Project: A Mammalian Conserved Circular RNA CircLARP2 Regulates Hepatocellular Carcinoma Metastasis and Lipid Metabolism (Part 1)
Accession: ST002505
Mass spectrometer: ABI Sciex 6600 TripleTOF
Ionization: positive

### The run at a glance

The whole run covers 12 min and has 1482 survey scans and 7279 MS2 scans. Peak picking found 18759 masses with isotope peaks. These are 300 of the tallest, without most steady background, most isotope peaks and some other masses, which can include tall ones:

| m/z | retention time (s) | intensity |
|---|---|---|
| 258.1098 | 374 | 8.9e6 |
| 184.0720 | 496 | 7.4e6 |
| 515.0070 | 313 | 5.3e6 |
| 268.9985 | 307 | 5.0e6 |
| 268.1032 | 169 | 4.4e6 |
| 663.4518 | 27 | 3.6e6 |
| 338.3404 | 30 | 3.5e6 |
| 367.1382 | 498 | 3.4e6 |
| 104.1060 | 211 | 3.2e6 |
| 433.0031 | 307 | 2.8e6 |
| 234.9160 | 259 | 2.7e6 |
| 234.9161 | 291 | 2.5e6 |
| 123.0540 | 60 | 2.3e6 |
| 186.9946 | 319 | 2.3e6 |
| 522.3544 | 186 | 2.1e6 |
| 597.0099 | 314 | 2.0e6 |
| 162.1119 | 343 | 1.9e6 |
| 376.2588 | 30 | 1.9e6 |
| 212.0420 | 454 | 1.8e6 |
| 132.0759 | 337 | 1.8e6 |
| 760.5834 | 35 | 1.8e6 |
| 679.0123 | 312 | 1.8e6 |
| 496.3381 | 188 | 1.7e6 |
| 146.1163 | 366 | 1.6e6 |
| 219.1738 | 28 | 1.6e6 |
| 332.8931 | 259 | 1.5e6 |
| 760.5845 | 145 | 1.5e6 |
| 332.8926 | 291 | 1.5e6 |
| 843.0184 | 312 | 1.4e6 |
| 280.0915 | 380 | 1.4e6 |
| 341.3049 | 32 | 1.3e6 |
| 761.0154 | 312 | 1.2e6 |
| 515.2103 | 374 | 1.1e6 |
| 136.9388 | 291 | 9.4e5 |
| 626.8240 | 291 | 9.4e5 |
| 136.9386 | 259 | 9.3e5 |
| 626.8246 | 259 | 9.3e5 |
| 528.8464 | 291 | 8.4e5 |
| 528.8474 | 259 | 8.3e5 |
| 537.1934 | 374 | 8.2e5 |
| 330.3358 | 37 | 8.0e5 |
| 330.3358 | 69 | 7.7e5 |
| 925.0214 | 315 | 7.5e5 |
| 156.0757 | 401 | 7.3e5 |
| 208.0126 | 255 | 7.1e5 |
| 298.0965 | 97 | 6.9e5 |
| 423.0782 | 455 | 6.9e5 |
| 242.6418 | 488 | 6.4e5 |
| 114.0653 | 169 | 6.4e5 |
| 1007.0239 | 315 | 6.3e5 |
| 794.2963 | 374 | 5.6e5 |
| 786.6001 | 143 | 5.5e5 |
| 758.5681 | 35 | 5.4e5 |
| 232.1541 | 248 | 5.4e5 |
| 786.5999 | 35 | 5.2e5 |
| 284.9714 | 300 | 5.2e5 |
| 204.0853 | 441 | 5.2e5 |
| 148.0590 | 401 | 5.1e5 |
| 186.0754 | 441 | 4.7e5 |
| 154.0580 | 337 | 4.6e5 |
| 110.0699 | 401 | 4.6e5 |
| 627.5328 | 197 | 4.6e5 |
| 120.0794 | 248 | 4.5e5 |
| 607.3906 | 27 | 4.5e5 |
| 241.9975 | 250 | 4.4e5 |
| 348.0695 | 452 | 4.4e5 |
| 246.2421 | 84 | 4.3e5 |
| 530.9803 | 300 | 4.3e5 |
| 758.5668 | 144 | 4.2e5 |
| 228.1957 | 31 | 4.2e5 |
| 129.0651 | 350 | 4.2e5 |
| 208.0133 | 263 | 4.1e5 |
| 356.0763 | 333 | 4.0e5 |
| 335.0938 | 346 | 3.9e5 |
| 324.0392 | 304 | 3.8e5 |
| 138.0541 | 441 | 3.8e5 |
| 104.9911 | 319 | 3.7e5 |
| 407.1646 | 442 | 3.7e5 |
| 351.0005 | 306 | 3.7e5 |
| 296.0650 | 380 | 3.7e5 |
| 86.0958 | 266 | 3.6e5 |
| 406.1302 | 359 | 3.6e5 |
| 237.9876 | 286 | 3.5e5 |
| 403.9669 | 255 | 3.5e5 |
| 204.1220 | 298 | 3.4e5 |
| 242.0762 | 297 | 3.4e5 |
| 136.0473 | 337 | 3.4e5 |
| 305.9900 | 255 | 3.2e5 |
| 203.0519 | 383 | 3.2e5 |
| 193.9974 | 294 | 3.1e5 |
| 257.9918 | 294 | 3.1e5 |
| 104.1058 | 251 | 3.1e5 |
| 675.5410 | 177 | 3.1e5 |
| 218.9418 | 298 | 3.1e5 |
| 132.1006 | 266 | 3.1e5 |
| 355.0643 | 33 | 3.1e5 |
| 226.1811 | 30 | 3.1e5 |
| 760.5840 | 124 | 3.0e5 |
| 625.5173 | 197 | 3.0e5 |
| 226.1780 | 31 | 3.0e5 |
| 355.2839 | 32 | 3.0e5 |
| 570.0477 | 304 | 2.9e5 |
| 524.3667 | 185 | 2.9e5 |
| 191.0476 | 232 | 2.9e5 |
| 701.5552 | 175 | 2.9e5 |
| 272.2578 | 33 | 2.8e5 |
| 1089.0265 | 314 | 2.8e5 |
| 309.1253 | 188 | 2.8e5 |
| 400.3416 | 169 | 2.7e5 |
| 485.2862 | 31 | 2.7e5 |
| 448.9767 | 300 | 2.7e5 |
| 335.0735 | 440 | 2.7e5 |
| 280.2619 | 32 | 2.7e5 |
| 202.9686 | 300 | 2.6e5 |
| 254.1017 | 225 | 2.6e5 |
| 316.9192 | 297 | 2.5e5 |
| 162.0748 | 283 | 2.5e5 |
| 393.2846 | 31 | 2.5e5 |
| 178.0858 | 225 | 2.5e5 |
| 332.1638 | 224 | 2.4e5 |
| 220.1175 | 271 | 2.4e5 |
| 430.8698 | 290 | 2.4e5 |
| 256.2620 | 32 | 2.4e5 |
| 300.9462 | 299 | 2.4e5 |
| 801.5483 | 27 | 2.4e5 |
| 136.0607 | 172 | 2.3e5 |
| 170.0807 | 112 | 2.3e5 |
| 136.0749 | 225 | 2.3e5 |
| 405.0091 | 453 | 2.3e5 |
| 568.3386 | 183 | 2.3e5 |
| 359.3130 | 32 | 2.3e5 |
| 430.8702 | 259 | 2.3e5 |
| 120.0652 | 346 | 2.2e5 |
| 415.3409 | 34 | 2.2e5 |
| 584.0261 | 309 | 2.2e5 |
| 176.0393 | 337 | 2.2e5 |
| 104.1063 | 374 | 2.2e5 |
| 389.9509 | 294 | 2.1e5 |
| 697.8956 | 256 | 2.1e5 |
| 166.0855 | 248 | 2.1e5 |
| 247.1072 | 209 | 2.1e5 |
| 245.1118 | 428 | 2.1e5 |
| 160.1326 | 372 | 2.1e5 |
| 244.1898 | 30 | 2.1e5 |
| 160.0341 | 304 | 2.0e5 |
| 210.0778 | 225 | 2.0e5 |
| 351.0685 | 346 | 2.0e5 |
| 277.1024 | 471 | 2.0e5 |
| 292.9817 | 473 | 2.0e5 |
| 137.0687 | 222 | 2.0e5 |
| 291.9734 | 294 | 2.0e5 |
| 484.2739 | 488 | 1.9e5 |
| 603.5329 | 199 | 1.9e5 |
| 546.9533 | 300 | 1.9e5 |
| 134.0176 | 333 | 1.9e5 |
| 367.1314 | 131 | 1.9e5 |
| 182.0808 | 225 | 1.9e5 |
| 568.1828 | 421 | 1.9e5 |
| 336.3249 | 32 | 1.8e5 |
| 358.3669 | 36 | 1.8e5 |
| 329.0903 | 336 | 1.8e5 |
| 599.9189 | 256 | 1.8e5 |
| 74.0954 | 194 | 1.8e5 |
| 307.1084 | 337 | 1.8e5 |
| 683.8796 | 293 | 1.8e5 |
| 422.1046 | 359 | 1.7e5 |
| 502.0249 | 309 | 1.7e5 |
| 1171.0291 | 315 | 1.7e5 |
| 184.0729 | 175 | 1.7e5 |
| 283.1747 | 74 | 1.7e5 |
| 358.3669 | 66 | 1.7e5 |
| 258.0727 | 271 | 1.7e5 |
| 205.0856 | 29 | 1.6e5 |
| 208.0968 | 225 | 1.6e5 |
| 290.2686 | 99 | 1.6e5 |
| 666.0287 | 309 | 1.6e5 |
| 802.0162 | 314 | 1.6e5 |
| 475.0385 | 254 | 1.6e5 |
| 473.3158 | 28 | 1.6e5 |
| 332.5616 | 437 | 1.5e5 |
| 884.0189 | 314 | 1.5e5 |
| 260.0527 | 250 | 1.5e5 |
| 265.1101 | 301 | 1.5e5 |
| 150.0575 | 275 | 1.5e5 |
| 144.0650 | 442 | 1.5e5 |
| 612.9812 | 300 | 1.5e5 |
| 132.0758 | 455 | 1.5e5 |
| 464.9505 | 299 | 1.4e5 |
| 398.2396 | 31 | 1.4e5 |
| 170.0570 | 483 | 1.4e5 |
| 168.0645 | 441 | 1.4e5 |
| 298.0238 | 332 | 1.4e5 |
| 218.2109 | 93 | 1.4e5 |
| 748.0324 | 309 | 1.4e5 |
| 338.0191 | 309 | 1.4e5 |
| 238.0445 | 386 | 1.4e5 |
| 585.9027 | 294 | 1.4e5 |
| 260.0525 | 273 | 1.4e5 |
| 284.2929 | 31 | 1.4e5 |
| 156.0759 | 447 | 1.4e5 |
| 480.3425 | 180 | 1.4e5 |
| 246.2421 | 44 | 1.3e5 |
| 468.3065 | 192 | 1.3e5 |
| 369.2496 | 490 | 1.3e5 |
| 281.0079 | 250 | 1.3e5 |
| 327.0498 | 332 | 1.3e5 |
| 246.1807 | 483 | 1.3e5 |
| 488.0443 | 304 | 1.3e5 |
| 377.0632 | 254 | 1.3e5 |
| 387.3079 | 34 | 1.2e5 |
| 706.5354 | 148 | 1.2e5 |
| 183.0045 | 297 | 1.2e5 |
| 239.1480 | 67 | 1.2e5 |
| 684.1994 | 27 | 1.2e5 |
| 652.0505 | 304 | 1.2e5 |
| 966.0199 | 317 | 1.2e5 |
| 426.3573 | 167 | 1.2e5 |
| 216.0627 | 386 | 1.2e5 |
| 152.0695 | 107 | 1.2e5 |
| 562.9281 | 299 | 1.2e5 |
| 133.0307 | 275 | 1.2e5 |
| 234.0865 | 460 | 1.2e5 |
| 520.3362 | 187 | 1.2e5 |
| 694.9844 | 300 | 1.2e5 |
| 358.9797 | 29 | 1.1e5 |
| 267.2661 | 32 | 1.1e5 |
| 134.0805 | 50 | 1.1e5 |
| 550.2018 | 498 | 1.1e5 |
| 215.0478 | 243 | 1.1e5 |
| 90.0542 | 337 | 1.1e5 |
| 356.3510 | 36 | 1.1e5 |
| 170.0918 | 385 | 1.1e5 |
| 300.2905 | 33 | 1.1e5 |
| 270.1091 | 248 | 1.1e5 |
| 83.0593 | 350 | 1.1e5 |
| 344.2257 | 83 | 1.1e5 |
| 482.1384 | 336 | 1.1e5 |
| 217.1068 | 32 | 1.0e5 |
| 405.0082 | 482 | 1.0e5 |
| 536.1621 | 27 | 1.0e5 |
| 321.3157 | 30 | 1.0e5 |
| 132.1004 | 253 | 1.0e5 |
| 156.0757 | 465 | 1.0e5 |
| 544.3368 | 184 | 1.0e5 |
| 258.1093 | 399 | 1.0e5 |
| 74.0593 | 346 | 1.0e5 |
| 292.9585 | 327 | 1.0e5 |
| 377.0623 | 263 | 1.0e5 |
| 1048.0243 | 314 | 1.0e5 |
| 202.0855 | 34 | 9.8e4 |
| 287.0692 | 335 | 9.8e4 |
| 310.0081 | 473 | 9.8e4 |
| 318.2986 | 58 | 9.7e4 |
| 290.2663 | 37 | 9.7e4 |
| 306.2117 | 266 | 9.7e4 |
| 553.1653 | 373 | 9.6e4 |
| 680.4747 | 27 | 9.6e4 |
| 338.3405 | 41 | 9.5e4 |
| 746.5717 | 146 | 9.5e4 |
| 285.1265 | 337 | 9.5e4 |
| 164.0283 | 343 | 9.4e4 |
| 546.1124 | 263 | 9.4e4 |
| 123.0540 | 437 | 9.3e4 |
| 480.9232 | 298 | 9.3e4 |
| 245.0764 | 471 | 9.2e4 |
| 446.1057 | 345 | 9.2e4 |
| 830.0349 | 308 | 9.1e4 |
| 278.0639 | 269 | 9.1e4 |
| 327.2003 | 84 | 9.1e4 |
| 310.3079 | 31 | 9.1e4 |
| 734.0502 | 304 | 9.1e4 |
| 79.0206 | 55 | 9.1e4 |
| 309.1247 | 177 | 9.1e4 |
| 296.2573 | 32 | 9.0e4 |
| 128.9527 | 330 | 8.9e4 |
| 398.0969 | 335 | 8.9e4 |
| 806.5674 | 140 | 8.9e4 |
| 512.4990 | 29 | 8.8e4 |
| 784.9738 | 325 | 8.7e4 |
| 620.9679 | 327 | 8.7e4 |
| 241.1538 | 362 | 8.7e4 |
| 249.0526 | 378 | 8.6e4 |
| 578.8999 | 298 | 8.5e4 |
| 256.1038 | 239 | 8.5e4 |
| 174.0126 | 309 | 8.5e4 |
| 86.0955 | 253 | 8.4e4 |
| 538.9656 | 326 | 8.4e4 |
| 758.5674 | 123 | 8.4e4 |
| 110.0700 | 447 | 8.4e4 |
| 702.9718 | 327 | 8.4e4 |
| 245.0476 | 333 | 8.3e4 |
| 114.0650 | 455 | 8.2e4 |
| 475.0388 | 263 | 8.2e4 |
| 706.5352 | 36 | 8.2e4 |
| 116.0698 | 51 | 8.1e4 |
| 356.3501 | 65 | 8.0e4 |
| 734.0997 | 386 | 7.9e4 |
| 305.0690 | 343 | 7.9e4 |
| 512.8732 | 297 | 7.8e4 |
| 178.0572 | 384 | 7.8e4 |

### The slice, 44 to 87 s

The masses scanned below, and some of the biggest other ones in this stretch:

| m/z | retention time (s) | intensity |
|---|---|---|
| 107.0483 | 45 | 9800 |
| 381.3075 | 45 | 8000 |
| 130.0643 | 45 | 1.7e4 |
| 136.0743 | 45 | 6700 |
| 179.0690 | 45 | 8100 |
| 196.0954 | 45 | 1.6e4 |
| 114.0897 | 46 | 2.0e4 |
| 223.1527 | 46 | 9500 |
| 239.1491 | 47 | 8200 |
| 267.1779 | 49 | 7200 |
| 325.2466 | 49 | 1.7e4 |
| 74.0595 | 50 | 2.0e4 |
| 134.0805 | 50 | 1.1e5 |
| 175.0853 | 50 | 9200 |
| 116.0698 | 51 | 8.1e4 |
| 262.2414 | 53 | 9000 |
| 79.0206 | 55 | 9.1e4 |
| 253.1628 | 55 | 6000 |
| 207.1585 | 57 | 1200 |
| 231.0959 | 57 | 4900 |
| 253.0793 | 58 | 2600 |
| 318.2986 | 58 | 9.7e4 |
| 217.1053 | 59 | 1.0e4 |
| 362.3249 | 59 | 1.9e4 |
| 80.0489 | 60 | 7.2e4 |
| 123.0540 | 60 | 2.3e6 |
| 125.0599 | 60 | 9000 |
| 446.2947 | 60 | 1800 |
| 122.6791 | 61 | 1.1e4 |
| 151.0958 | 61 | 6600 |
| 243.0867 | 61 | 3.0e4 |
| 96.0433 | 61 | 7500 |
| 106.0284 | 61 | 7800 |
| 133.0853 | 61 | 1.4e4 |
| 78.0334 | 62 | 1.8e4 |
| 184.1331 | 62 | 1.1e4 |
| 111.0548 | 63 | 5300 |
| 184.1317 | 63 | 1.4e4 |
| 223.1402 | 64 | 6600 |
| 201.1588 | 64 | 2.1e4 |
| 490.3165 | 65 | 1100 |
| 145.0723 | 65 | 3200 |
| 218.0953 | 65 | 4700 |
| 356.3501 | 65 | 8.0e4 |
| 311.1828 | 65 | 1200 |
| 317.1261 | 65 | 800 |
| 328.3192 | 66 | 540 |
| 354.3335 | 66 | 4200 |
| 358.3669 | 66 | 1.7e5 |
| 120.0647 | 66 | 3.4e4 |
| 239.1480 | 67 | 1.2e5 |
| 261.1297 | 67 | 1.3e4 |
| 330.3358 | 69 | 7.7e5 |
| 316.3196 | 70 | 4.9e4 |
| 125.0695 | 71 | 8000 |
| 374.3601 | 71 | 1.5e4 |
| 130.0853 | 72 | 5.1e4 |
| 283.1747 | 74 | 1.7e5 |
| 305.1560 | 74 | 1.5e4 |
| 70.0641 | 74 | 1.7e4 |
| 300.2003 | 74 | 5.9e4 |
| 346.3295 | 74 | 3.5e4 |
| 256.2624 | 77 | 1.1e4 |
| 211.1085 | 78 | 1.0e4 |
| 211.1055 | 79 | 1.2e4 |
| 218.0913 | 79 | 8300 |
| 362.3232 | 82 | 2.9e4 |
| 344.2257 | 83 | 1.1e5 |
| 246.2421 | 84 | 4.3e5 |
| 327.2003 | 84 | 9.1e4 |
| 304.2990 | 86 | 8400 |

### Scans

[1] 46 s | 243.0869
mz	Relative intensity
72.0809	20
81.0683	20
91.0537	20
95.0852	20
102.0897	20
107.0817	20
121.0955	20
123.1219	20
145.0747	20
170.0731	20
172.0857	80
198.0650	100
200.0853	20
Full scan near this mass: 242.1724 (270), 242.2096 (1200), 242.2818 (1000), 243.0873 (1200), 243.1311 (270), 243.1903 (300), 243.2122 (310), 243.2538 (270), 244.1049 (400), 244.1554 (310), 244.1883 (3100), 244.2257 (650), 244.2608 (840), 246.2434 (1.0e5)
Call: Precursor loses CH3NO to 198.0650. Tentative formulas, best first: C12H11N4O2+ 0.89. If right, neutral C12H10N4O2, [M+H]+. Assuming C12H11N4O2+: fragment formulas: 198.0650 C11H8N3O+, 172.0857 C10H10N3+, 145.0747 C9H9N2+, 91.0537 C7H7+. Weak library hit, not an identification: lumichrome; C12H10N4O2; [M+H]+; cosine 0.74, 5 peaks. The spectrum may be mixed.

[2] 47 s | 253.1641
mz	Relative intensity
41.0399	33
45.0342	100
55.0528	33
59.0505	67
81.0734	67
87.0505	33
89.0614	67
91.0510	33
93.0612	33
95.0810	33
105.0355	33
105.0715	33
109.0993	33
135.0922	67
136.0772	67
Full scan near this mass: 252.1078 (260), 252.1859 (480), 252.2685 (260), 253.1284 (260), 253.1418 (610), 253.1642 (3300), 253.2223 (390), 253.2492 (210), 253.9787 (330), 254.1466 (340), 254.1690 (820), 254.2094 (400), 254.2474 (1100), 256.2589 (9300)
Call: Best ion formula, uncertain: C11H25O6+. The call may need more than this one scan. Some main peaks are unassigned, so the spectrum may be mixed.

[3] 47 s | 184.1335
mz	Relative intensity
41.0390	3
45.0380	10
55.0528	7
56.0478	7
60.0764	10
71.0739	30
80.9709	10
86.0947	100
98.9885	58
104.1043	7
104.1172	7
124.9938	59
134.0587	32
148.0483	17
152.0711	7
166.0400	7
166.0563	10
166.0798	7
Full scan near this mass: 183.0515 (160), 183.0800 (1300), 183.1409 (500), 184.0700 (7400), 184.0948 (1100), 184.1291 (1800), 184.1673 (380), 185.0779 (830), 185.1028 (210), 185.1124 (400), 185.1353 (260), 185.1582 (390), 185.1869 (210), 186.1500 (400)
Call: Best ion formula, uncertain: C10H18NO2+. A better scan would help confirm this. Some main peaks are unassigned, so the spectrum may be mixed.

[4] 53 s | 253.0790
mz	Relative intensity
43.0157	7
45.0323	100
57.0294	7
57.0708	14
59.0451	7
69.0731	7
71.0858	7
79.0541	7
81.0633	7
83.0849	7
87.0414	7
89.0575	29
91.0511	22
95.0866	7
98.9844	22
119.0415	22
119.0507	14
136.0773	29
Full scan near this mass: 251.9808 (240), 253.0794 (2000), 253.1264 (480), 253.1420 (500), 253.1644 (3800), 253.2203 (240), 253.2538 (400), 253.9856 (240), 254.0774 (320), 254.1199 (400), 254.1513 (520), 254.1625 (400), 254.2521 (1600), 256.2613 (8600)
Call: Low-mass fragments fit 83.0849 C6H11+, 71.0858 C5H11+, 57.0708 C4H9+, 45.0323 C2H5O+. No confident formula. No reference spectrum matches. The spectrum may be mixed.

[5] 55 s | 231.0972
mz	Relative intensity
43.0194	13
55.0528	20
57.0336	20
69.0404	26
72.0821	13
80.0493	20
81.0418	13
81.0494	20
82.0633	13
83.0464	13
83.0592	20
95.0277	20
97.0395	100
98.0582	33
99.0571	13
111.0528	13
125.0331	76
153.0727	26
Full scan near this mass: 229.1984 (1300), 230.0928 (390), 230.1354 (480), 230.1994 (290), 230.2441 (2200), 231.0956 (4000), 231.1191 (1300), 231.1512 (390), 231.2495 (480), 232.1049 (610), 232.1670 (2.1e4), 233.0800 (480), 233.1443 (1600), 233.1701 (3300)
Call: Best ion formula, uncertain: C9H15N2O5+.
Fragment ions: m/z 55.0528 C4H7+; m/z 57.0336 C3H5O+; m/z 72.0821 C4H10N+; m/z 80.0493 C5H6N+; m/z 83.0592 C4H7N2+; m/z 97.0395 C4H5N2O+; m/z 125.0331 C5H5N2O2+

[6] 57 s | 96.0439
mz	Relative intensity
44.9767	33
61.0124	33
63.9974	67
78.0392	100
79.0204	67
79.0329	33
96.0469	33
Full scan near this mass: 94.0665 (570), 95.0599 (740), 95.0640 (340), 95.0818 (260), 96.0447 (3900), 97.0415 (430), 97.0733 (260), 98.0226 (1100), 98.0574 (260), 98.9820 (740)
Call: Ion formula C5H6NO+; adduct and structure open. A better scan would help confirm this. Some main peaks are unassigned, so the spectrum may be mixed.

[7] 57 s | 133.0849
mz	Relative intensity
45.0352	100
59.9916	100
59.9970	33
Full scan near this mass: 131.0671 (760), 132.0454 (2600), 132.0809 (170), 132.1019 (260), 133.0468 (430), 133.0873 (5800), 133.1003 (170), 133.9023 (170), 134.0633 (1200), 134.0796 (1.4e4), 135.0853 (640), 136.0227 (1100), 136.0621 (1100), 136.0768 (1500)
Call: Best ion formula, uncertain: C6H13O3+. Possibly formed in the source. Some main peaks are unassigned, so the spectrum may be mixed.

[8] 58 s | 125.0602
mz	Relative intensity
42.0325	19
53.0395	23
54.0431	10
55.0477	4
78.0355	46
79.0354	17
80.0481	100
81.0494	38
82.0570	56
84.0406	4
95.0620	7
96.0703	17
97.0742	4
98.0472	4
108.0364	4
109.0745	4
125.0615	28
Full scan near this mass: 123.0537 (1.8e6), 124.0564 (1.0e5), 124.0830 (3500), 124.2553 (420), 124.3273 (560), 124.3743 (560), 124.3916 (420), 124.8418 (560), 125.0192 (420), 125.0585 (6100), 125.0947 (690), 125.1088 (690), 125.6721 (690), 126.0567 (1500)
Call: Low-mass fragments fit 53.0395 C4H5+. No confident formula. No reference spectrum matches. The spectrum may be mixed.

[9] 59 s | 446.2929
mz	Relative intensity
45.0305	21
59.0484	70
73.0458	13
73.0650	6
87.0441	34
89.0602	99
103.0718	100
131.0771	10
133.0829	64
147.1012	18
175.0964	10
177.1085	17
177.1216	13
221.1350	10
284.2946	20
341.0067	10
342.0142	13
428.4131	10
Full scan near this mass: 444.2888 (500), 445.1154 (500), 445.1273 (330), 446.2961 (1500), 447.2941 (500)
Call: Low-mass fragments fit 89.0602 C4H9O2+, 87.0441 C4H7O2+, 59.0484 C3H7O+. No confident formula. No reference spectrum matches.

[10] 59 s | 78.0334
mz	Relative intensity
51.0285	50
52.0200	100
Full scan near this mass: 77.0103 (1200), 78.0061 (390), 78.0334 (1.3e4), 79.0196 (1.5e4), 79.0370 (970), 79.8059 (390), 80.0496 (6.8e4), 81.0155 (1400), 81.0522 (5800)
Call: Best ion formula, uncertain: C5H4N+. A better scan would help confirm this. Some main peaks are unassigned, so the spectrum may be mixed.

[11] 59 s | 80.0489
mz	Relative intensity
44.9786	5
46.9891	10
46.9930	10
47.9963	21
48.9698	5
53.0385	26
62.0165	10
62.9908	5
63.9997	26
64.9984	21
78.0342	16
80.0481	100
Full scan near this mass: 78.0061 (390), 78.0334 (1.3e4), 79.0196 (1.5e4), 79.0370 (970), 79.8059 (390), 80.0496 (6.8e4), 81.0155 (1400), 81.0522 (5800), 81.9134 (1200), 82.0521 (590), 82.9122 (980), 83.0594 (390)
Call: Ion formula C5H6N+; adduct and structure open. Possibly formed in the source.

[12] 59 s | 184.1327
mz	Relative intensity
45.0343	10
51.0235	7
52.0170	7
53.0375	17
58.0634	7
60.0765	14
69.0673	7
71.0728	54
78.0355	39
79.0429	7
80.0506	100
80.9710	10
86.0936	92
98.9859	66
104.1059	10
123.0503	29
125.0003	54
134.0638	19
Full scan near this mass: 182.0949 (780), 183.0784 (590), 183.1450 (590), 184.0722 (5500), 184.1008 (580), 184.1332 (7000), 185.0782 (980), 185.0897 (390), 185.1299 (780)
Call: C10H18NO2+; most likely C10H18NO2 as [M]+. No structure assigned. Some main peaks are unassigned, so the spectrum may be mixed.

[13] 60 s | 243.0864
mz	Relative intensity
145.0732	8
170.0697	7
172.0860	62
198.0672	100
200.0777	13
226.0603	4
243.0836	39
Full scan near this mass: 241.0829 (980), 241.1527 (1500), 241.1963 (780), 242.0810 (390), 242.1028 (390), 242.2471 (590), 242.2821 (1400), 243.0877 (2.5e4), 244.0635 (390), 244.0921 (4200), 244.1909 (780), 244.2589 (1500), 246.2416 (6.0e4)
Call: lumichrome, C12H10N4O2, [M+H]+, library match (level 2). SMILES Cc1cc2nc3[nH]c(=O)[nH]c(=O)c3nc2cc1C A positional isomer or stereoisomer could give the same spectrum. Class: Organoheterocyclic compounds / Pteridines and derivatives.
Fragment ions: m/z 170.0697 C10H8N3+ (loss of C2H3NO2); m/z 172.0860 C10H10N3+ (loss of C2HNO2); m/z 198.0672 C11H8N3O+ (loss of CH3NO); m/z 226.0603 C12H8N3O2+ (loss of NH3)

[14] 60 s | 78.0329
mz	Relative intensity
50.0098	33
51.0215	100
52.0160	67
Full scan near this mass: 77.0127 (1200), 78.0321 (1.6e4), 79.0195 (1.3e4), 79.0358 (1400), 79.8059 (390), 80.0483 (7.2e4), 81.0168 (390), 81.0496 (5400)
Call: Best ion formula, uncertain: C5H4N+. A better scan would help confirm this.
Fragment ions: m/z 51.0215 C4H3+ (loss of HCN)

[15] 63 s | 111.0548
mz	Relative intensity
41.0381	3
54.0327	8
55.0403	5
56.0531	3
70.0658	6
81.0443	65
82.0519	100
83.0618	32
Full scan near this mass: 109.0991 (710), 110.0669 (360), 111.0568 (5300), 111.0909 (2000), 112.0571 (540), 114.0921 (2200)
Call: C5H7N2O+; most likely C5H6N2O as [M+H]+. No structure assigned. Class: Azoles.
Chance of each structure for C5H6N2O [M+H]+: Imidazole-4-acetaldehyde, O=CCc1c[nH]cn1 52%; none of these 48%
Fragment ions: m/z 54.0327 C3H4N+ (loss of C2H3NO); m/z 81.0443 C4H5N2+ (loss of CH2O)

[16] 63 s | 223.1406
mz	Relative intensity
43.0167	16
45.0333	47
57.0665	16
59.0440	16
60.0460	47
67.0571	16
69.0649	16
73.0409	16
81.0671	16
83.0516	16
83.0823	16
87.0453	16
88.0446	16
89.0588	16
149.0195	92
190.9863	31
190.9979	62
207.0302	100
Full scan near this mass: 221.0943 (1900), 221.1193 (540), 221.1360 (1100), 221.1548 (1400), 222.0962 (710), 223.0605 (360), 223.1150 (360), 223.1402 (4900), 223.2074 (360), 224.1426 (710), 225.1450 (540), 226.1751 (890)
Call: Ion formula C10H20N2NaO2+; adduct and structure open. This ion alone may not settle the call. Some main peaks are unassigned, so the spectrum may be mixed.

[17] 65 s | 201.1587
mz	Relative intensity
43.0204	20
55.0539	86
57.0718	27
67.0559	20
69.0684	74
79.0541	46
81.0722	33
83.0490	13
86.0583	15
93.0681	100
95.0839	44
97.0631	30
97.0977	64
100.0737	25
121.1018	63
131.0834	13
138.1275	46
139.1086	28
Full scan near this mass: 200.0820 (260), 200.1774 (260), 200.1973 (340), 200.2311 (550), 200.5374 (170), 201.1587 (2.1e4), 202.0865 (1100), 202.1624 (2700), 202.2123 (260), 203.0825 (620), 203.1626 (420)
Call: Best ion formula, uncertain: C10H21N2O2+. This ion alone may not settle the call.

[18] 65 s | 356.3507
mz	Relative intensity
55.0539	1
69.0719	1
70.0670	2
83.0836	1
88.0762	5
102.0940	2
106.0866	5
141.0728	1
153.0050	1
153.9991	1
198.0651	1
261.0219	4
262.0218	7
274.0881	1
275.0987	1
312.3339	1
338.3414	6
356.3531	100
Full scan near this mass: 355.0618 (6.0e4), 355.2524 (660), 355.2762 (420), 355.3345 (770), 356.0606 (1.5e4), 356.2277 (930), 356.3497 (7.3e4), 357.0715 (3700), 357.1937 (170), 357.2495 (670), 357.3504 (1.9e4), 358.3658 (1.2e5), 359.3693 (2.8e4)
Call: Best ion formula, uncertain: C22H46NO2+.

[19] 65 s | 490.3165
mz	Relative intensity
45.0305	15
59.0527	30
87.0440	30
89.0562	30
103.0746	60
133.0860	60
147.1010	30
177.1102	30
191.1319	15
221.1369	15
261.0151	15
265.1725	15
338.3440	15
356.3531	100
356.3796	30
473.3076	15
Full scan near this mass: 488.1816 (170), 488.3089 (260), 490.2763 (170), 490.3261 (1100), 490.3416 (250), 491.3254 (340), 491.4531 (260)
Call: Best ion formula, uncertain: C21H48NO11+. A better scan would help confirm this.

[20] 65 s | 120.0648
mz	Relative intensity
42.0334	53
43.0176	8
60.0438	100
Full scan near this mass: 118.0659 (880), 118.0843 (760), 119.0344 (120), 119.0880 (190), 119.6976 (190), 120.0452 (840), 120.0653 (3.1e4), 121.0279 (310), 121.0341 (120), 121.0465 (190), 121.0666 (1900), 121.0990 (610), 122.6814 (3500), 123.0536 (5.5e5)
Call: Tentatively COC(=O)C(N)CO (C4H9NO3, [M+H]+). Class: Carboxylic acids and derivatives.
Chance of each structure for C4H9NO3 [M+H]+: COC(=O)C(N)CO 62%; none of these 38%
Fragment ions: m/z 42.0334 C2H4N+ (loss of C2H6O3); m/z 43.0176 C2H3O+ (loss of C2H7NO2); m/z 60.0438 C2H6NO+ (loss of C2H4O2)

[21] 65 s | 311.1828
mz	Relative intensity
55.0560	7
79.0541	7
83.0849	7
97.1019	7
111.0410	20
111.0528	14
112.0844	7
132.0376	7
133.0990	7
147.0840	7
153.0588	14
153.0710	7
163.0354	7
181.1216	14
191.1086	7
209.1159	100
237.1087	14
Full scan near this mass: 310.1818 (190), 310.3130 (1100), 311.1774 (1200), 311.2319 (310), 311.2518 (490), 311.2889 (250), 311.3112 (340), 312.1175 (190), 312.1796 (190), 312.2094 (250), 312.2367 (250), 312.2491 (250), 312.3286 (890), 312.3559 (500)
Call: Low-mass fragments fit 97.1019 C7H13+, 83.0849 C6H11+, 79.0541 C6H7+. No confident formula. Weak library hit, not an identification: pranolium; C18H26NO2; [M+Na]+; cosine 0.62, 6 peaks.

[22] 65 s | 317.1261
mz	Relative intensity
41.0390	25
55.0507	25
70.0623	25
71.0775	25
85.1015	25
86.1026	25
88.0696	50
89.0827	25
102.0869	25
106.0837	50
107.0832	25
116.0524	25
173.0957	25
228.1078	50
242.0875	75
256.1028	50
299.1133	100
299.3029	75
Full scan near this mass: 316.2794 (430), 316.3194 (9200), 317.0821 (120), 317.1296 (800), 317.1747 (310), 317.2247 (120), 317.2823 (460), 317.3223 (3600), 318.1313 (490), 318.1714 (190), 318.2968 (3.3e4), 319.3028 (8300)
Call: Low-mass fragments fit 85.1015 C6H13+, 41.0390 C3H5+. No confident formula. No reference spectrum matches.

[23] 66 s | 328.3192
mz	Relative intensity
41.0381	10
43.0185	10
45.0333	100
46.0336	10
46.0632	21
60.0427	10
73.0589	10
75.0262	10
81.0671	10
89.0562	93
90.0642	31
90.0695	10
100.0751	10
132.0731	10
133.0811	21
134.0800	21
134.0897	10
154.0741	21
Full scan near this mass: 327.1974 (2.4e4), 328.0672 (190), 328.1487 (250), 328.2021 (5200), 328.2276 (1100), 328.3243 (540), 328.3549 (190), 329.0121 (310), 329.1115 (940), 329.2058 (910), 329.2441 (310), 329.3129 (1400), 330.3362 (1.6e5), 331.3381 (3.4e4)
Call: Best ion formula, uncertain: C20H42NO2+. A better scan would help confirm this. Some main peaks are unassigned, so the spectrum may be mixed.

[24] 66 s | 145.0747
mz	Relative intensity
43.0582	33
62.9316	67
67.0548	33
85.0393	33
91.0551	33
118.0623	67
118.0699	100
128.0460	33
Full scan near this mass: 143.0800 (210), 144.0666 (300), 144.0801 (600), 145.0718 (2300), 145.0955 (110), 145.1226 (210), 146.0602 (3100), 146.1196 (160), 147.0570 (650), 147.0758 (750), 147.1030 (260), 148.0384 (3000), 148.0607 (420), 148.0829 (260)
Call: Ion formula C9H9N2+; adduct and structure open. A better scan would help confirm this. Some main peaks are unassigned, so the spectrum may be mixed.

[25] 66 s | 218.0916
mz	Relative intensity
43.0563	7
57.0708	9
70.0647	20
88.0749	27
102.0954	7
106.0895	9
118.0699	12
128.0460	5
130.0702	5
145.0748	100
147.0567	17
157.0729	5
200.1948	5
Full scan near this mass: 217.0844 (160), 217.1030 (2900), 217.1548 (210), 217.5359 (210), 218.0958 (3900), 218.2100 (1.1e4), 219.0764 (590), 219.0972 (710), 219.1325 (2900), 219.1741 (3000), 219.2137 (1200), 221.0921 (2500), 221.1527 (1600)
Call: C11H12N3O2+; most likely C11H11N3O2 as [M+H]+. No structure assigned.
Chance of each structure for C11H11N3O2 [M+H]+: 2-amino-3-quinazolin-4-ylpropanoic acid, NC(Cc1ncnc2ccccc12)C(=O)O 6%; Subtipyrroline A, CC1=NC(C(=O)O)Cc2c1[nH]c1cc[nH]c21 4%; none of these 90%
Fragment ions: m/z 70.0647 C4H8N+; m/z 128.0460 C4H6N3O2+ (loss of C7H6); m/z 145.0748 C9H9N2+ (loss of C2H3NO2)

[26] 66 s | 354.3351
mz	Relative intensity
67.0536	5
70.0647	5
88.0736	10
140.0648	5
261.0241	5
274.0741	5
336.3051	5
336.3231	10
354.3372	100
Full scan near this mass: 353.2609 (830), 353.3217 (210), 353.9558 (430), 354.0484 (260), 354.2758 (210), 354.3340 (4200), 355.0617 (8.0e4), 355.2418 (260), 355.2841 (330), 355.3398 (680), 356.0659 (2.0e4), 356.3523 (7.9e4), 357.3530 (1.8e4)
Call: Best ion formula, uncertain: C22H44NO2+.

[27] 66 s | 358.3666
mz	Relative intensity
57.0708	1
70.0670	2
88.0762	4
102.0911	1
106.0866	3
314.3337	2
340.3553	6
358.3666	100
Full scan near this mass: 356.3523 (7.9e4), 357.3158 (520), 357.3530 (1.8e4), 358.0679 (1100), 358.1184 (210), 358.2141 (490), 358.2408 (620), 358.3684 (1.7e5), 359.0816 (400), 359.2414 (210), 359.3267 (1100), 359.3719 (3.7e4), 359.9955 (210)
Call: Ion formula C22H48NO2+; adduct and structure open.
Fragment ions: m/z 57.0708 C4H9+; m/z 340.3553 C22H46NO+ (loss of H2O); m/z 358.3666 precursor

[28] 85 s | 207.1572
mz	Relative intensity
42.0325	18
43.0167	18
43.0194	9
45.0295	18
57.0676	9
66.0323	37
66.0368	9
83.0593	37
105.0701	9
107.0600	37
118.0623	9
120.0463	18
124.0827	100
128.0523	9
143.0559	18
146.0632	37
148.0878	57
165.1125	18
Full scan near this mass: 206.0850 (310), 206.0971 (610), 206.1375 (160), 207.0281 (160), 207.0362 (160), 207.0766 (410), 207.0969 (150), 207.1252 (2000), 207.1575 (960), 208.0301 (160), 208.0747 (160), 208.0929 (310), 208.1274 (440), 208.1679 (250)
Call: Low-mass fragments fit 42.0325 C2H4N+. No confident formula. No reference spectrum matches. The spectrum may be mixed.

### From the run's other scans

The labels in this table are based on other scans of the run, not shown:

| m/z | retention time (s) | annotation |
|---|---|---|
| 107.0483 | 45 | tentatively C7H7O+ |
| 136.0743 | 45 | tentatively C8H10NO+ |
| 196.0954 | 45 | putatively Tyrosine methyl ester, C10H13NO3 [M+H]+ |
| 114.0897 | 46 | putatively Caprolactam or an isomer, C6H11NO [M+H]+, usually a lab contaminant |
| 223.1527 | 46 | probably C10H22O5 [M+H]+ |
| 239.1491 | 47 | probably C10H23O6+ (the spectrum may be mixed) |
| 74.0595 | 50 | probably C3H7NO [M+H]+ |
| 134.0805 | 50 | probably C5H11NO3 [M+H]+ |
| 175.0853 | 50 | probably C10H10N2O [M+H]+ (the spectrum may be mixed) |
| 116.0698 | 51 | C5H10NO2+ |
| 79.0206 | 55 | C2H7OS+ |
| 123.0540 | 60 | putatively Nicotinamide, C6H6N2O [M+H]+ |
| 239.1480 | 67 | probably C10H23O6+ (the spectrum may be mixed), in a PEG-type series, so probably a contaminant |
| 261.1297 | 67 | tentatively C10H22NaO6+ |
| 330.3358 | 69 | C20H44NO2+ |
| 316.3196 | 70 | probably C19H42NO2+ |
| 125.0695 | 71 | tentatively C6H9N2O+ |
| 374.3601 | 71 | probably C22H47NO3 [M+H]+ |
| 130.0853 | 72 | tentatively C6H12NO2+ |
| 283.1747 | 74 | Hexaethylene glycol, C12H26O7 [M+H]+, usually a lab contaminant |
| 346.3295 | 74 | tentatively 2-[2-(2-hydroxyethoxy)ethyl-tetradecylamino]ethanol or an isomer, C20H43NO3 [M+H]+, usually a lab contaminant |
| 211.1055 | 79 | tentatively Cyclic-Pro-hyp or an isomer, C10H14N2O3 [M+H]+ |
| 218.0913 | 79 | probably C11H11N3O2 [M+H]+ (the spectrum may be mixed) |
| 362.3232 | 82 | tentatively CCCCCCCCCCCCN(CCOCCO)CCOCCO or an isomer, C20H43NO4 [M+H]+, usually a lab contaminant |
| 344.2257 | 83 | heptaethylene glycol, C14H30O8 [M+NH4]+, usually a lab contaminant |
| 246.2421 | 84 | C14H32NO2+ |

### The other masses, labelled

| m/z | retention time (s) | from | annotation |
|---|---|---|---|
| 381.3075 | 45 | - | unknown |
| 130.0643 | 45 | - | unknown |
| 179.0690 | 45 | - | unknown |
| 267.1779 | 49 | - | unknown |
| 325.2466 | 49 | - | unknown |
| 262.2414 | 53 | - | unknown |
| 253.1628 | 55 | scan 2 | tentatively C11H25O6+ (the spectrum may be mixed) |
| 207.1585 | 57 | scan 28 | unknown |
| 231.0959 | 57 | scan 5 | tentatively C9H15N2O5+ |
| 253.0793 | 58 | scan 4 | unknown |
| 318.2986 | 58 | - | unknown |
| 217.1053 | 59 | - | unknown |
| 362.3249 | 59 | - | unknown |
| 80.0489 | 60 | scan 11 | probably C5H6N+ |
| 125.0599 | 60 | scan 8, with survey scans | probably an isotope peak of 123.0540 |
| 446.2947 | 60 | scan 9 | unknown |
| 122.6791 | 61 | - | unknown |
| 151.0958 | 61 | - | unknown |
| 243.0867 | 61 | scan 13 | putatively lumichrome, C12H10N4O2 [M+H]+ |
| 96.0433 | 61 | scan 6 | probably C5H6NO+ (the spectrum may be mixed) |
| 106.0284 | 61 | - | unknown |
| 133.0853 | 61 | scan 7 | tentatively C6H13O3+ (the spectrum may be mixed) |
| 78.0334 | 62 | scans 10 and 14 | tentatively C5H4N+ (the spectrum may be mixed) |
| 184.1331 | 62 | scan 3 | tentatively C10H18NO2+ (the spectrum may be mixed) |
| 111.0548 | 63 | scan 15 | probably C5H6N2O [M+H]+ |
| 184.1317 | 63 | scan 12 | probably C10H18NO2 [M]+ (the spectrum may be mixed) |
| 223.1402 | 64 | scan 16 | probably C10H20N2NaO2+ (the spectrum may be mixed) |
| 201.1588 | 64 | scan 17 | tentatively C10H21N2O2+ |
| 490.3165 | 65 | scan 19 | tentatively C21H48NO11+ |
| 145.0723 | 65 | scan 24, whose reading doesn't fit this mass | unknown |
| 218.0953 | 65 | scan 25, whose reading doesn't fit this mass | unknown |
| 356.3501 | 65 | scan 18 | tentatively C22H46NO2+ |
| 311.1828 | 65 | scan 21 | unknown |
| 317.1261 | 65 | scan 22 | unknown |
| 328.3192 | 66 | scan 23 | tentatively C20H42NO2+ (the spectrum may be mixed) |
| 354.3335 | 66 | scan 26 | tentatively C22H44NO2+ |
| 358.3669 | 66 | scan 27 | C22H48NO2+ |
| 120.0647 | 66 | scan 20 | tentatively COC(=O)C(N)CO, C4H9NO3 [M+H]+ |
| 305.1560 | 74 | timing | probably [M+Na]+ of the molecule that gives 283.1747 (Hexaethylene glycol), usually a lab contaminant |
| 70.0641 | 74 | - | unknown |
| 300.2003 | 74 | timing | probably [M+NH4]+ of the molecule that gives 283.1747 (Hexaethylene glycol), usually a lab contaminant |
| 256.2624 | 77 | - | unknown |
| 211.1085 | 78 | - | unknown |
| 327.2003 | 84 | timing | probably [M+H]+ of the molecule that gives 344.2257 (heptaethylene glycol), usually a lab contaminant |
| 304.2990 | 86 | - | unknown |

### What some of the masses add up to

- At 74 s, 3 masses probably come from one molecule, Hexaethylene glycol (C12H26O7), usually a lab contaminant: 283.1747 [M+H]+, 305.1560 [M+Na]+ and 300.2003 [M+NH4]+.
- At 83 s, 2 masses probably come from one molecule, heptaethylene glycol (C14H30O8), usually a lab contaminant: 344.2257 [M+NH4]+ and 327.2003 [M+H]+.